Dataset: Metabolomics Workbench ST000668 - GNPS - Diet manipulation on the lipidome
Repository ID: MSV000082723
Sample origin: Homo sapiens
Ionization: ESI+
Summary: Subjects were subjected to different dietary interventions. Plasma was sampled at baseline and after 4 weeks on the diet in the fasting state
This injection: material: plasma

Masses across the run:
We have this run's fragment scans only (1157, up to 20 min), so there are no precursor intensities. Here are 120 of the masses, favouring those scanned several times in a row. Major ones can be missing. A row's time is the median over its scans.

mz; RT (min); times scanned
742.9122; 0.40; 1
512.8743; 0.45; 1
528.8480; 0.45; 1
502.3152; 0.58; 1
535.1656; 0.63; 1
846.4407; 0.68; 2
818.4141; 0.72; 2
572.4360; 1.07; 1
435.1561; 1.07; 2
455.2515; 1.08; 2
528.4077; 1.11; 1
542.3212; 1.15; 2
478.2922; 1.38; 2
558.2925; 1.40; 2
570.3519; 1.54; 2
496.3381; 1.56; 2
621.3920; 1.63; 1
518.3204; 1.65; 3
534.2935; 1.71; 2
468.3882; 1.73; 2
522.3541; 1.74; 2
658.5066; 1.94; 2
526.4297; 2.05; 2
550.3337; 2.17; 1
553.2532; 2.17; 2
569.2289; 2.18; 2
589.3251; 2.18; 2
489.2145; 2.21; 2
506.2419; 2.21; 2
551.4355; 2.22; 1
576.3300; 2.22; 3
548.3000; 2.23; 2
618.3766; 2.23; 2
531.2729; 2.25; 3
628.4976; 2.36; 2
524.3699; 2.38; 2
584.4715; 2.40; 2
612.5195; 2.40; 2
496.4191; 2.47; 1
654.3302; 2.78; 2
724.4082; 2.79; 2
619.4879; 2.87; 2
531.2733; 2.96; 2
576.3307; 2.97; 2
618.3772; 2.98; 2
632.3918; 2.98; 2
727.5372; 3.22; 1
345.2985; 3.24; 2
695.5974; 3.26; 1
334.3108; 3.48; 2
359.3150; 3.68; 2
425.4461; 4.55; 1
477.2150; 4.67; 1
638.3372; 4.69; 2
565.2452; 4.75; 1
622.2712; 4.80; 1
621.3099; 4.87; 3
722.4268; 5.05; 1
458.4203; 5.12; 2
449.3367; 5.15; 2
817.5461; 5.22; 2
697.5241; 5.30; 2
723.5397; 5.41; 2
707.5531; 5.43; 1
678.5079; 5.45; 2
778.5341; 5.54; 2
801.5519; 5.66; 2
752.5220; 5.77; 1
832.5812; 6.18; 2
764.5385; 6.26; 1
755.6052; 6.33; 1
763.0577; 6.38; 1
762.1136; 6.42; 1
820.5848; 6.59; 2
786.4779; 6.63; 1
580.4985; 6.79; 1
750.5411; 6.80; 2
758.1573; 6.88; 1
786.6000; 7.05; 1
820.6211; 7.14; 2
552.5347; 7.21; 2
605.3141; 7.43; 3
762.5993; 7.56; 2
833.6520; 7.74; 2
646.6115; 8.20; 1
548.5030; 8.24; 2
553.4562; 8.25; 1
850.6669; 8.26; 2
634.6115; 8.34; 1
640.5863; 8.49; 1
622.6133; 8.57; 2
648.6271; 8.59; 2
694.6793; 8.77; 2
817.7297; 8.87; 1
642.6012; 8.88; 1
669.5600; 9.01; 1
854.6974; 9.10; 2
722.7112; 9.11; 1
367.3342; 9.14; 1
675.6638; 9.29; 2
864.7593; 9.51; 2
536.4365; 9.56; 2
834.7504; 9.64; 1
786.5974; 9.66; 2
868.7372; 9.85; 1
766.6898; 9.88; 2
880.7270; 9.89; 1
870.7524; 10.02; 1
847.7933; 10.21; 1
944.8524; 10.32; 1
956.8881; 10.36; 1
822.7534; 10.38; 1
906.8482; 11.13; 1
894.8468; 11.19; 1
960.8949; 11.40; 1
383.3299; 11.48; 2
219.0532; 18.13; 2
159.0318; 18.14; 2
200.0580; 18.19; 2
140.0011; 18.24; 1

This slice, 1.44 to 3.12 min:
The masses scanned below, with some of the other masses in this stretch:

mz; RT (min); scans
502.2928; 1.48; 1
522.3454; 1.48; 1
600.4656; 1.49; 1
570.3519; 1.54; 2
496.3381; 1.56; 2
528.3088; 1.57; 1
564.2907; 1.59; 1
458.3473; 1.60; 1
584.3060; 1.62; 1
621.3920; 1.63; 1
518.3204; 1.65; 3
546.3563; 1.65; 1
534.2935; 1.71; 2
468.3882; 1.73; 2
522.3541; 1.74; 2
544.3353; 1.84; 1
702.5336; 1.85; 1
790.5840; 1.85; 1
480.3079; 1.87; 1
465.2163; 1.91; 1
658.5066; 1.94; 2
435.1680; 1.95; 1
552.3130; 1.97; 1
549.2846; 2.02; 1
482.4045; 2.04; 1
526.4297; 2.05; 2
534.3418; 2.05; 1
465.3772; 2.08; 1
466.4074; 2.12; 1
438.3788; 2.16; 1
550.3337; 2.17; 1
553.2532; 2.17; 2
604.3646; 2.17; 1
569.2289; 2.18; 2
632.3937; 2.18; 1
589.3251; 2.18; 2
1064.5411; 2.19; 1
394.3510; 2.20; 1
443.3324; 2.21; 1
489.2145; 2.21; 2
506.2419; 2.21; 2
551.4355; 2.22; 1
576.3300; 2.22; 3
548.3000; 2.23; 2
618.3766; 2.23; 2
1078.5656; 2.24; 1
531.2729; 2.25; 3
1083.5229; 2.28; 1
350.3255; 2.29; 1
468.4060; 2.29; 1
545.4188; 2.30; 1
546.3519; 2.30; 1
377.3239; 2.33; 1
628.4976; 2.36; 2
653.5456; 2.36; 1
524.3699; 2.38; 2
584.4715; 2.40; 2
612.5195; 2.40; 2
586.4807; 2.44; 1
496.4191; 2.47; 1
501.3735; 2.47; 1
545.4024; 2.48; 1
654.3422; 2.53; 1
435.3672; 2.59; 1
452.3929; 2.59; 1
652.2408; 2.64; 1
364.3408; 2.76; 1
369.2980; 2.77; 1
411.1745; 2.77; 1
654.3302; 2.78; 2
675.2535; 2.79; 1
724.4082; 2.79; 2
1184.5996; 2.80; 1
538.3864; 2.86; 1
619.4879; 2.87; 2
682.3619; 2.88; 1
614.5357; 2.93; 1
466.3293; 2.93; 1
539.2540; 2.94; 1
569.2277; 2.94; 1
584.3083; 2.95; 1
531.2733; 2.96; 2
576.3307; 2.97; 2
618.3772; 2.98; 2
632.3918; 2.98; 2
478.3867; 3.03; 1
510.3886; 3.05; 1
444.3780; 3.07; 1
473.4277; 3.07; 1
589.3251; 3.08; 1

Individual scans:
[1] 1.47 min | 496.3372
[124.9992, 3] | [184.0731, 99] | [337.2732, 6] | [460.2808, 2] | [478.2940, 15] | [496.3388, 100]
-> Ion formula C24H51NO7P+; adduct and structure open.
Assigned peaks: m/z 184.0731 C5H15NO4P+ | m/z 337.2732 C21H37O3+ | m/z 496.3388 C24H51NO7P+ (precursor)

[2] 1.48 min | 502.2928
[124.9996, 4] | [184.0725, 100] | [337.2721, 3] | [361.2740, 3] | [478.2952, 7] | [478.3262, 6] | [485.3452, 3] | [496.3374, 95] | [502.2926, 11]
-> Tentative composition C25H45NO7P+.
Assigned peaks: m/z 124.9996 C2H6O4P+ | m/z 184.0725 C5H15NO4P+ | m/z 502.2926 C25H45NO7P+ (precursor)

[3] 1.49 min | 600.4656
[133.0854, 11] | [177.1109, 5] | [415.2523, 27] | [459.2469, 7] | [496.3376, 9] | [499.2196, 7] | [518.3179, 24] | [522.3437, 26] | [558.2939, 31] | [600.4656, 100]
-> Ion formula C30H66NO10+; adduct and structure open.

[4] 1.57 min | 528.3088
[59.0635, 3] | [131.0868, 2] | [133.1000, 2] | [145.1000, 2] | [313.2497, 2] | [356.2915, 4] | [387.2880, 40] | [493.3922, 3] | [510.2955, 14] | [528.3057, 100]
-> LPE 22:5, C27H46NO7P, [M+H]+; lysophosphatidylethanolamine by its class-specific fragments.
Assigned peaks: m/z 133.1000 C10H13+ | m/z 145.1000 C11H13+ | m/z 313.2497 C22H33O+ | m/z 387.2880 C25H39O3+ | m/z 510.2955 C27H45NO6P+ loss of H2O | m/z 528.3057 C27H47NO7P+ (precursor)

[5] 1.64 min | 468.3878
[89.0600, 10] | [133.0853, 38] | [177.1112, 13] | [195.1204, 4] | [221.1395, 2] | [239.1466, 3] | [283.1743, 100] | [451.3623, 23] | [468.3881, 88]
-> Likely formula C24H50O7 ([M+NH4]+, ion C24H54NO7+). Likely class: Organooxygen compounds.
Assigned peaks: m/z 283.1743 C12H27O7+ | m/z 451.3623 C24H51O7+ loss of NH3 | m/z 468.3881 C24H54NO7+ (precursor)
Chance of each structure for C24H50O7 [M+NH4]+: Hexaethylene glycol monododecyl ether, CCCCCCCCCCCCOCCOCCOCCOCCOCCOCCO 45% | CCCCCCCCCCC(C)OCCOCCOCCOCCOCCOCCO (in silico) 4% | CCCCCCCC(CCCC)OCCOCCOCCOCCOCCOCCO 3% | something else 48%

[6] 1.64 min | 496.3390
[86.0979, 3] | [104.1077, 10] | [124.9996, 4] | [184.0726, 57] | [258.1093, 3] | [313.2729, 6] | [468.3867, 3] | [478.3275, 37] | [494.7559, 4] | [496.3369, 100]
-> Lipid: LPC 16:0 (C24H50NO7P, [M+H]+). Branching and the place of the chain on the backbone are not determined.
Assigned peaks: m/z 104.1077 C5H14NO+ | m/z 124.9996 C2H6O4P+ | m/z 184.0726 C5H15NO4P+ | m/z 258.1093 C8H21NO6P+ | m/z 313.2729 C19H37O3+ | m/z 478.3275 C24H49NO6P+ loss of H2O | m/z 496.3369 C24H51NO7P+ (precursor)

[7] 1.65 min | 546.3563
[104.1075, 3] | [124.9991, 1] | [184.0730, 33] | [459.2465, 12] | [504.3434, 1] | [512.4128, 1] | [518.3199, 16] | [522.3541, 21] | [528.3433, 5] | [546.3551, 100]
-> lysophosphatidylcholine; LPC 20:3; C28H52NO7P; [M+H]+.
Assigned peaks: m/z 104.1075 C5H14NO+ | m/z 184.0730 C5H15NO4P+ | m/z 459.2465 C23H40O7P+ loss of C5H13N | m/z 518.3199 C26H49NO7P+ loss of C2H4 | m/z 528.3433 C28H51NO6P+ loss of H2O | m/z 546.3551 C28H53NO7P+ (precursor)

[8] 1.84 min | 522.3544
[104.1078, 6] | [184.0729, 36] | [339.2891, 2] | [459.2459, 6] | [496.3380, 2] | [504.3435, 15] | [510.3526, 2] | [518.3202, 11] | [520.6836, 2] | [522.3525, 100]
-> Level 3: LPC 18:1 | C26H52NO7P | [M+H]+.
Assigned peaks: m/z 104.1078 C5H14NO+ | m/z 184.0729 C5H15NO4P+ | m/z 339.2891 C21H39O3+ | m/z 496.3380 C24H51NO7P+ loss of C2H2 | m/z 504.3435 C26H51NO6P+ loss of H2O | m/z 522.3525 C26H53NO7P+ (precursor)

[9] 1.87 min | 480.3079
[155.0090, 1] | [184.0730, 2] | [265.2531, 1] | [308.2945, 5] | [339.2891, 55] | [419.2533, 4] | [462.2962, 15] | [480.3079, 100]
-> Fragments are those of a lysophosphatidylethanolamine. Mass fits LPE 18:1, C23H46NO7P, as [M+H]+.
Assigned peaks: m/z 308.2945 C20H38NO+ | m/z 339.2891 C21H39O3+ | m/z 419.2533 C21H40O6P+ loss of C2H7NO | m/z 462.2962 C23H45NO6P+ loss of H2O | m/z 480.3079 C23H47NO7P+ (precursor)

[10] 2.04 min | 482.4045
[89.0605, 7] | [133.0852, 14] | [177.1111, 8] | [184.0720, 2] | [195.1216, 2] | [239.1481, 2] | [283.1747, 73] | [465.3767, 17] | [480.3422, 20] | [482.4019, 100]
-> Likely formula C25H52O7 ([M+NH4]+, ion C25H56NO7+). Likely class: Organooxygen compounds.
Assigned peaks: m/z 283.1747 C12H27O7+ | m/z 465.3767 C25H53O7+ loss of NH3 | m/z 482.4019 C25H56NO7+ (precursor)
Chance of each structure for C25H52O7 [M+NH4]+: CCCCCCCCCCCCCOCCOCCOCCOCCOCCOCCO 22% | CCCCCCCCCCCC(C)OCCOCCOCCOCCOCCOCCO (in silico) 10% | something else 68%

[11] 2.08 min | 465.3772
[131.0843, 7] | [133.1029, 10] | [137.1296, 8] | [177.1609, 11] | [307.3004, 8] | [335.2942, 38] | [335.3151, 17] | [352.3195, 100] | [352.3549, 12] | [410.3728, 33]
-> Appears at about the same time as scan 10, and together they fit one molecule, C25H52O7, as [M+NH4]+ there and [M+H]+ here. So this ion is probably C25H53O7+.

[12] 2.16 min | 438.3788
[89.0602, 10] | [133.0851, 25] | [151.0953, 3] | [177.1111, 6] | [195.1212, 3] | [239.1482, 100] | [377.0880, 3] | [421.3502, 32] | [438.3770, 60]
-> Likely formula C23H48O6 ([M+NH4]+, ion C23H52NO6+).
Assigned peaks: m/z 239.1482 C10H23O6+ | m/z 421.3502 C23H49O6+ loss of NH3 | m/z 438.3770 C23H52NO6+ (precursor)
Chance of each structure for C23H48O6 [M+NH4]+: 2-[2-[2-[2-(2-tridecoxyethoxy)ethoxy]ethoxy]ethoxy]ethanol, CCCCCCCCCCCCCOCCOCCOCCOCCOCCO 20% | CCCCCCCCCCCC(C)OCCOCCOCCOCCOCCO (in silico) 8% | CC(C)CC(C)CCCC(C)CCOCCOCCOCCOCCOCCO 3% | something else 69%

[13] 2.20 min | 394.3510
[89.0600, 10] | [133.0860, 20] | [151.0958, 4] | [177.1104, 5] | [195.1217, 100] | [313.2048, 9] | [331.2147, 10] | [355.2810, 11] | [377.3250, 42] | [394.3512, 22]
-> Likely formula C21H44O5 ([M+NH4]+, ion C21H48NO5+). Likely class: Organooxygen compounds.
Assigned peaks: m/z 195.1217 C8H19O5+ | m/z 377.3250 C21H45O5+ loss of NH3 | m/z 394.3512 C21H48NO5+ (precursor)
Chance of each structure for C21H44O5 [M+NH4]+: 2-[2-[2-(2-tridecoxyethoxy)ethoxy]ethoxy]ethanol, CCCCCCCCCCCCCOCCOCCOCCOCCO 26% | 2-[2-[2-[2-(11-methyldodecoxy)ethoxy]ethoxy]ethoxy]ethanol, CC(C)CCCCCCCCCCOCCOCCOCCOCCO 3% | something else 71%

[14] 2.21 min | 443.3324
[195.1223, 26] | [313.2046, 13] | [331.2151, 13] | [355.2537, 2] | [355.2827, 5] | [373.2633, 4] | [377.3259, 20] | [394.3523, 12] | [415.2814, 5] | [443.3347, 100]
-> Appears at about the same time as scan 12, and the two masses fit one molecule, C23H48O6, as [M+NH4]+ there and [M+Na]+ here. The ion is then C23H48NaO6+.
Assigned peaks: m/z 195.1223 C8H19O5+ | m/z 377.3259 C21H45O5+ loss of C2H3NaO | m/z 443.3347 C23H48NaO6+ (precursor)

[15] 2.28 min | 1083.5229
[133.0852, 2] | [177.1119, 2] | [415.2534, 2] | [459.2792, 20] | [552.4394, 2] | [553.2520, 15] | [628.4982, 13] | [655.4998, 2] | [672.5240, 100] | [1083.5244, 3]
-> Likely formula C33H38O6 ([2M+Na]+, ion C66H76NaO12+). This ion alone may not settle the call.
Assigned peaks: m/z 459.2792 C20H43O11+ | m/z 1083.5244 C66H76NaO12+ (precursor)

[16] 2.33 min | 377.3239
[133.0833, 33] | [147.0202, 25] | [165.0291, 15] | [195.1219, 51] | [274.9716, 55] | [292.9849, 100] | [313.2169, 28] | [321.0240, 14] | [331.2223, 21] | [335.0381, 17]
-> Tentative composition C21H45O5+. A better scan would help confirm this.

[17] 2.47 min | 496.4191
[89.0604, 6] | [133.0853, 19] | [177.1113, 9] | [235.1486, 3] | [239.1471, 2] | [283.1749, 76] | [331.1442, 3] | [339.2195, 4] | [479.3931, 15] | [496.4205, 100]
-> Likely formula C26H54O7 ([M+NH4]+, ion C26H58NO7+).
Assigned peaks: m/z 283.1749 C12H27O7+ | m/z 479.3931 C26H55O7+ loss of NH3 | m/z 496.4205 C26H58NO7+ (precursor)

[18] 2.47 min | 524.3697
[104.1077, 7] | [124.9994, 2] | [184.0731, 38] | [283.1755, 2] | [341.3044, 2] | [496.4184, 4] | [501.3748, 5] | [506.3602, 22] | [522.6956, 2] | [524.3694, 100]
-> [M+H]+ of LPC 18:0, C26H54NO7P (rule-based lipid annotation).
Assigned peaks: m/z 104.1077 C5H14NO+ | m/z 124.9994 C2H6O4P+ | m/z 184.0731 C5H15NO4P+ | m/z 341.3044 C21H41O3+ | m/z 506.3602 C26H53NO6P+ loss of H2O | m/z 524.3694 C26H55NO7P+ (precursor)

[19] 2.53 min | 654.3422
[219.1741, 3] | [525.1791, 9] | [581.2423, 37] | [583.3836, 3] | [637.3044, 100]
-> Tentative formulas, best first: C40H48NO7+, score 0.20.

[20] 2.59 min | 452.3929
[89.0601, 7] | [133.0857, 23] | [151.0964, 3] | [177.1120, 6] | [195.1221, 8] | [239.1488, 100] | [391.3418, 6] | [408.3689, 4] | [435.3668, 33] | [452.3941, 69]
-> Likely formula C24H50O6 ([M+NH4]+, ion C24H54NO6+). Likely class: Organooxygen compounds.
Assigned peaks: m/z 195.1221 C8H19O5+ | m/z 239.1488 C10H23O6+ | m/z 391.3418 C22H47O5+ loss of C2H7NO | m/z 435.3668 C24H51O6+ loss of NH3 | m/z 452.3941 C24H54NO6+ (precursor)
Chance of each structure for C24H50O6 [M+NH4]+: CCCCCCCCCCCCCCOCCOCCOCCOCCOCCO 43% | CCCCCCCCCCCCC(C)OCCOCCOCCOCCOCCO (in silico) 5% | something else 52%

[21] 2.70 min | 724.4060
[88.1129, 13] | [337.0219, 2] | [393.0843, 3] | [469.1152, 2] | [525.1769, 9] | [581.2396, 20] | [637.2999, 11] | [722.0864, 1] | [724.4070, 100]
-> Fragments with one fitting formula: 88.1129 C5H14N+. Tentative formulas, best first: C34H62NO15+, score 0.14.

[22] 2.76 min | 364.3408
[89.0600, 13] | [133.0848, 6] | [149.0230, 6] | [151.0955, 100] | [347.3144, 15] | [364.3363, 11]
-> [M+NH4]+ of C20H42O4; a weak lead is 2-[2-(2-tetradecoxyethoxy)ethoxy]ethanol, CCCCCCCCCCCCCCOCCOCCOCCO or something close to it. Likely class: Organooxygen compounds.
Assigned peaks: m/z 151.0955 C6H15O4+ | m/z 347.3144 C20H43O4+ loss of NH3

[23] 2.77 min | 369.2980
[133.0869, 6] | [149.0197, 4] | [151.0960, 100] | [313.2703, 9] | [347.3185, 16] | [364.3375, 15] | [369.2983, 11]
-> Appears at about the same time as scan 22, and together they fit one molecule, C20H42O4, as [M+NH4]+ there and [M+Na]+ here. [M+Na]+ of C20H42O4; a weak lead is 2-[2-(2-tetradecoxyethoxy)ethoxy]ethanol, CCCCCCCCCCCCCCOCCOCCOCCO or something close to it. Likely class: Organooxygen compounds. This ion alone may not settle the call.
Assigned peaks: m/z 151.0960 C6H15O4+ | m/z 313.2703 C19H37O3+ | m/z 369.2983 C20H42NaO4+ (precursor)

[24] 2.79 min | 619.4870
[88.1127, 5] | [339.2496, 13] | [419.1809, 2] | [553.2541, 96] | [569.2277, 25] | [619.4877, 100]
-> Tentative composition C36H68NaO6+. This ion alone may not settle the call.

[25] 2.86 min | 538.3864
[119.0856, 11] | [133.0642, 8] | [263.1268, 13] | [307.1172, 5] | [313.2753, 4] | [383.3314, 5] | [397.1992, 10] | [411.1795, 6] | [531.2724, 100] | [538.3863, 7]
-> Ion formula C27H57NO7P+; adduct and structure open. Some main peaks are unassigned, so the spectrum may be mixed.

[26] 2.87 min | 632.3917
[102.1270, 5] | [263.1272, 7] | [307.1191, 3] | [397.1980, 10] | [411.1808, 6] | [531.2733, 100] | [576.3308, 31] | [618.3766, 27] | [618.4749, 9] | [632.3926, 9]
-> Mass differences fit C4H8 to 576.3308. Fragments with one fitting formula: 102.1270 C6H16N+.

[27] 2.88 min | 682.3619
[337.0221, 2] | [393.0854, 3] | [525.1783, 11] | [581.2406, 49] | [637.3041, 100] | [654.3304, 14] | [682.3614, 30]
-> Mass differences fit C2H4 to 654.3304, C2H7N to 637.3041. Tentative formulas, best first: C31H56NO15+, score 0.37.

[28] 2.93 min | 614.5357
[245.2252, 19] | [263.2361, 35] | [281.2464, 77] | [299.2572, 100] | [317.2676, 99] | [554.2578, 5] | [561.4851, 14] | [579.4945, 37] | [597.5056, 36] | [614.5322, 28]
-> Ion formula C36H72NO6+; adduct and structure open.
Assigned peaks: m/z 245.2252 C18H29+ | m/z 263.2361 C18H31O+ | m/z 281.2464 C18H33O2+ | m/z 299.2572 C18H35O3+ | m/z 317.2676 C18H37O4+ | m/z 561.4851 C36H65O4+ loss of 2 H2O + NH3 | m/z 579.4945 C36H67O5+ loss of H2O + NH3 | m/z 597.5056 C36H69O6+ loss of NH3 | m/z 614.5322 C36H72NO6+ (precursor)

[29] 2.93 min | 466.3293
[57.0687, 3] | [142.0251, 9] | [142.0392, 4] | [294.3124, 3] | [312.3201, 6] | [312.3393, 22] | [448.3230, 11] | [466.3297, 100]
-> A weak lead: LPE O-18:1, C23H48NO6P, [M+H]+.
Assigned peaks: m/z 57.0687 C4H9+ | m/z 142.0251 C2H9NO4P+ | m/z 294.3124 C20H40N+ | m/z 466.3297 C23H49NO6P+ (precursor)

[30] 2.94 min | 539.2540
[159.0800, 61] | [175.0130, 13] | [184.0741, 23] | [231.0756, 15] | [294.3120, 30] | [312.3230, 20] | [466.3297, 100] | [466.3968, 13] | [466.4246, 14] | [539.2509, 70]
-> Not annotated.

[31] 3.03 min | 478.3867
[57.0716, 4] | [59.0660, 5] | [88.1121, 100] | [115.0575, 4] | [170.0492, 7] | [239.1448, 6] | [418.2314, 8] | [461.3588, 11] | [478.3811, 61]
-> Mass differences fit NH3 to 461.3588. Fragments with one fitting formula: 88.1121 C5H14N+.

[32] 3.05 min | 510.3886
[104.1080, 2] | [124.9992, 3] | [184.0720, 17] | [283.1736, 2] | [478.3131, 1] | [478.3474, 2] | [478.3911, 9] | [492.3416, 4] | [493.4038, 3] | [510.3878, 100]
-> Likely formula C26H56NO6P ([M+H]+, ion C26H57NO6P+). A better scan would help confirm this.
Assigned peaks: m/z 124.9992 C2H6O4P+ | m/z 184.0720 C5H15NO4P+ | m/z 510.3878 C26H57NO6P+ (precursor)

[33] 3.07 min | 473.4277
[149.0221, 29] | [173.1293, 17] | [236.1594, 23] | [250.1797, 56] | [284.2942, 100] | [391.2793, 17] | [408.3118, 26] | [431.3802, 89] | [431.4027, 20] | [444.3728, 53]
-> Mass differences fit C3H6 to 431.3802.

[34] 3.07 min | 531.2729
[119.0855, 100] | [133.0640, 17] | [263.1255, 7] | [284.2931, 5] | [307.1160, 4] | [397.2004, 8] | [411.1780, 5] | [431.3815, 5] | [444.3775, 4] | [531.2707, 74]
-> Tentative composition C33H39O6+. This ion alone may not settle the call.
Assigned peaks: m/z 119.0855 C9H11+ | m/z 133.0640 C9H9O+ | m/z 263.1255 C15H19O4+ | m/z 397.2004 C24H29O5+ | m/z 411.1780 C24H27O6+ | m/z 531.2707 C33H39O6+ (precursor)

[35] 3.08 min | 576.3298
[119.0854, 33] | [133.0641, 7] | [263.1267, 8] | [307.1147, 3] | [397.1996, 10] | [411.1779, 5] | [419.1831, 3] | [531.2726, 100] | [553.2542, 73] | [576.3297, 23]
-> Mass differences fit C2H7N to 531.2726. Fragments with one fitting formula: 119.0854 C9H11+.

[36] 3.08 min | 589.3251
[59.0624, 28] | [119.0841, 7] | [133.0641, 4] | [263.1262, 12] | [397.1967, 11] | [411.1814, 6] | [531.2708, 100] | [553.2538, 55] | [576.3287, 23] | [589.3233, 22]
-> Tentative composition C35H45N2O6+. This ion alone may not settle the call.
Assigned peaks: m/z 119.0841 C9H11+ | m/z 133.0641 C9H9O+ | m/z 263.1262 C15H19O4+ | m/z 397.1967 C24H29O5+ | m/z 531.2708 C33H39O6+ loss of C2H6N2 | m/z 589.3233 C35H45N2O6+ (precursor)

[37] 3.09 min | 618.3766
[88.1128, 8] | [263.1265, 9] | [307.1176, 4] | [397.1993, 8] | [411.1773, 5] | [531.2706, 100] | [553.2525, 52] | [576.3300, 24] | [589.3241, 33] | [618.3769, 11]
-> Mass differences fit C3H6 to 576.3300. Fragments with one fitting formula: 88.1128 C5H14N+.

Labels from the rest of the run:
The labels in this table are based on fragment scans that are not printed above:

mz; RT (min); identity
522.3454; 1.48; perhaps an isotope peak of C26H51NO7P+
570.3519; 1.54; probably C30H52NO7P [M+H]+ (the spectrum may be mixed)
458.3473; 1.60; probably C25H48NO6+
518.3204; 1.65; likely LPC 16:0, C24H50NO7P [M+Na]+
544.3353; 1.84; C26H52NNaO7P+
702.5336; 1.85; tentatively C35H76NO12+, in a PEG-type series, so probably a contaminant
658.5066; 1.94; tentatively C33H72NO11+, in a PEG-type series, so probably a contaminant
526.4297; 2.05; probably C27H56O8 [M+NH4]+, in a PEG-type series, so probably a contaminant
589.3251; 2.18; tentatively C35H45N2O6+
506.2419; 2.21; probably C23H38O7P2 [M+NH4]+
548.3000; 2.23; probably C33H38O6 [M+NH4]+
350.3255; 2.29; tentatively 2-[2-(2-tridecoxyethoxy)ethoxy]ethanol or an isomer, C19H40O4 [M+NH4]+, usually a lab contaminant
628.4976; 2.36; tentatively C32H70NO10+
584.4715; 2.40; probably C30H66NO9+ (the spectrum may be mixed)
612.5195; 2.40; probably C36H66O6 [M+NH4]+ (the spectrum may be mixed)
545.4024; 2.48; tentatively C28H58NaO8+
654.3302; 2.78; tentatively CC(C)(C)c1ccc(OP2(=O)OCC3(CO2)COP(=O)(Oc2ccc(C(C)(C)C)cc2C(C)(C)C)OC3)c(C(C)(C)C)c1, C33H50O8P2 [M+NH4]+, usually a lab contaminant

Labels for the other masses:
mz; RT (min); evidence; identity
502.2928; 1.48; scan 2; tentatively C25H45NO7P+
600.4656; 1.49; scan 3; probably C30H66NO10+, in a PEG-type series, so probably a contaminant
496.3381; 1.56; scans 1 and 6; LPC 16:0, C24H50NO7P [M+H]+
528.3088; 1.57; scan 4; LPE 22:5, C27H46NO7P [M+H]+
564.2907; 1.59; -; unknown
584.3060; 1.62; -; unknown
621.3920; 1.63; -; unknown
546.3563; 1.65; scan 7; LPC 20:3, C28H52NO7P [M+H]+
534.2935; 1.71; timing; probably [M+K]+ of the molecule that gives 518.3204 (likely LPC 16:0)
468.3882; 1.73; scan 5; probably C24H50O7 [M+NH4]+, in a PEG-type series, so probably a contaminant
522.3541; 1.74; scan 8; LPC 18:1, C26H52NO7P [M+H]+
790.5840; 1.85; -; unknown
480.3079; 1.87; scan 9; LPE 18:1, C23H46NO7P [M+H]+
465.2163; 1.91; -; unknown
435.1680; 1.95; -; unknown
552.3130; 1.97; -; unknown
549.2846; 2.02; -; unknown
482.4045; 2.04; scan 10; probably C25H52O7 [M+NH4]+, in a PEG-type series, so probably a contaminant
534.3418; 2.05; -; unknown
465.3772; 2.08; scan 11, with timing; probably [M+H]+ of the molecule that gives 482.4045 (C25H52O7), in a PEG-type series, so probably a contaminant
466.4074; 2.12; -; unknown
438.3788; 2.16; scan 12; probably C23H48O6 [M+NH4]+, in a PEG-type series, so probably a contaminant
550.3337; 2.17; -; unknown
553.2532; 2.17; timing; probably [M+Na]+ of the molecule that gives 548.3000 (C33H38O6)
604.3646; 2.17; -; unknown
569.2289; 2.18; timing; probably [M+K]+ of the molecule that gives 548.3000 (C33H38O6)
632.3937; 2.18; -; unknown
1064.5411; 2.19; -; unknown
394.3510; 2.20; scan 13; probably C21H44O5 [M+NH4]+, in a PEG-type series, so probably a contaminant
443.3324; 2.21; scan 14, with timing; probably [M+Na]+ of the molecule that gives 438.3788 (C23H48O6), in a PEG-type series, so probably a contaminant
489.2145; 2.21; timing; probably [M+H]+ of the molecule that gives 506.2419 (C23H38O7P2)
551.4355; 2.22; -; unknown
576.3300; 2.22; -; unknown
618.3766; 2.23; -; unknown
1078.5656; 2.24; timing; probably [2M+NH4]+ of the molecule that gives 548.3000 (C33H38O6)
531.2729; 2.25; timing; probably [M+H]+ of the molecule that gives 548.3000 (C33H38O6)
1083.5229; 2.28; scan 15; probably C33H38O6 [2M+Na]+
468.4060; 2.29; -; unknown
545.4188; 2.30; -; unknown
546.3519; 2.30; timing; probably [M+Na]+ of the molecule that gives 524.3699 (LPC 18:0)
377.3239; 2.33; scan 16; tentatively C21H45O5+
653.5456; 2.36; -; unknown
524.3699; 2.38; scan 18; LPC 18:0, C26H54NO7P [M+H]+
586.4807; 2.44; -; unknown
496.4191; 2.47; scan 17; probably C26H54O7 [M+NH4]+
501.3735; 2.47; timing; probably [M+Na]+ of the molecule that gives 496.4191 (C26H54O7)
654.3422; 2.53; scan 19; unknown
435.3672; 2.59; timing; probably [M+H]+ of the molecule that gives 452.3929 (C24H50O6)
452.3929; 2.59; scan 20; probably C24H50O6 [M+NH4]+
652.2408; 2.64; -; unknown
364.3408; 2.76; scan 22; tentatively 2-[2-(2-tetradecoxyethoxy)ethoxy]ethanol or an isomer, C20H42O4 [M+NH4]+, usually a lab contaminant
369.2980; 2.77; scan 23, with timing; probably [M+Na]+ of the molecule that gives 364.3408 (tentatively 2-[2-(2-tetradecoxyethoxy)ethoxy]ethanol or an isomer), usually a lab contaminant
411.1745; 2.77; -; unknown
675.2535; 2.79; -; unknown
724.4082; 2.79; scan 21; unknown
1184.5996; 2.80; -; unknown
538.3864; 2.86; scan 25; probably C27H57NO7P+ (the spectrum may be mixed)
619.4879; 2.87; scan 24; tentatively C36H68NaO6+
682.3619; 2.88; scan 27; unknown
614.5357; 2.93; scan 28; C36H72NO6+
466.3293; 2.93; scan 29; tentatively LPE O-18:1, C23H48NO6P [M+H]+
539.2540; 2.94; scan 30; unknown
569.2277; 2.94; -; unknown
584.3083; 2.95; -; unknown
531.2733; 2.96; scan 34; tentatively C33H39O6+
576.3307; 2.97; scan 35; unknown
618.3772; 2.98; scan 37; unknown
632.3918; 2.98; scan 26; unknown
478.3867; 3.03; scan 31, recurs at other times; unknown (perhaps background, or a peak's tail)
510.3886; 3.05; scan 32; probably C26H56NO6P [M+H]+
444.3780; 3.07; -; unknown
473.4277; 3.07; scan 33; unknown
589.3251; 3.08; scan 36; tentatively C35H45N2O6+

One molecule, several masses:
- At 1.65 min, 2 masses probably come from one molecule, likely LPC 16:0 (C24H50NO7P): 518.3204 [M+Na]+ and 534.2935 [M+K]+.
- At 2.04 min, 2 masses probably come from one molecule, C25H52O7, in a PEG-type series, so probably a contaminant: 482.4045 [M+NH4]+ and 465.3772 [M+H]+.
- At 2.16 min, 2 masses probably come from one molecule, C23H48O6, in a PEG-type series, so probably a contaminant: 438.3788 [M+NH4]+ and 443.3324 [M+Na]+.
- At 2.21 min, 2 masses probably come from one molecule, C23H38O7P2: 506.2419 [M+NH4]+ and 489.2145 [M+H]+.
- At 2.23 min, 5 masses probably come from one molecule, C33H38O6: 548.3000 [M+NH4]+, 531.2729 [M+H]+, 553.2532 [M+Na]+, 569.2289 [M+K]+ and 1078.5656 [2M+NH4]+.
- At 2.38 min, 2 masses probably come from one molecule, LPC 18:0 (C26H54NO7P): 524.3699 [M+H]+ and 546.3519 [M+Na]+.
- At 2.47 min, 2 masses probably come from one molecule, C26H54O7: 496.4191 [M+NH4]+ and 501.3735 [M+Na]+.
- At 2.59 min, 2 masses probably come from one molecule, C24H50O6: 452.3929 [M+NH4]+ and 435.3672 [M+H]+.
- At 2.76 min, 2 masses probably come from one molecule, tentatively 2-[2-(2-tetradecoxyethoxy)ethoxy]ethanol or an isomer (C20H42O4), usually a lab contaminant: 364.3408 [M+NH4]+ and 369.2980 [M+Na]+.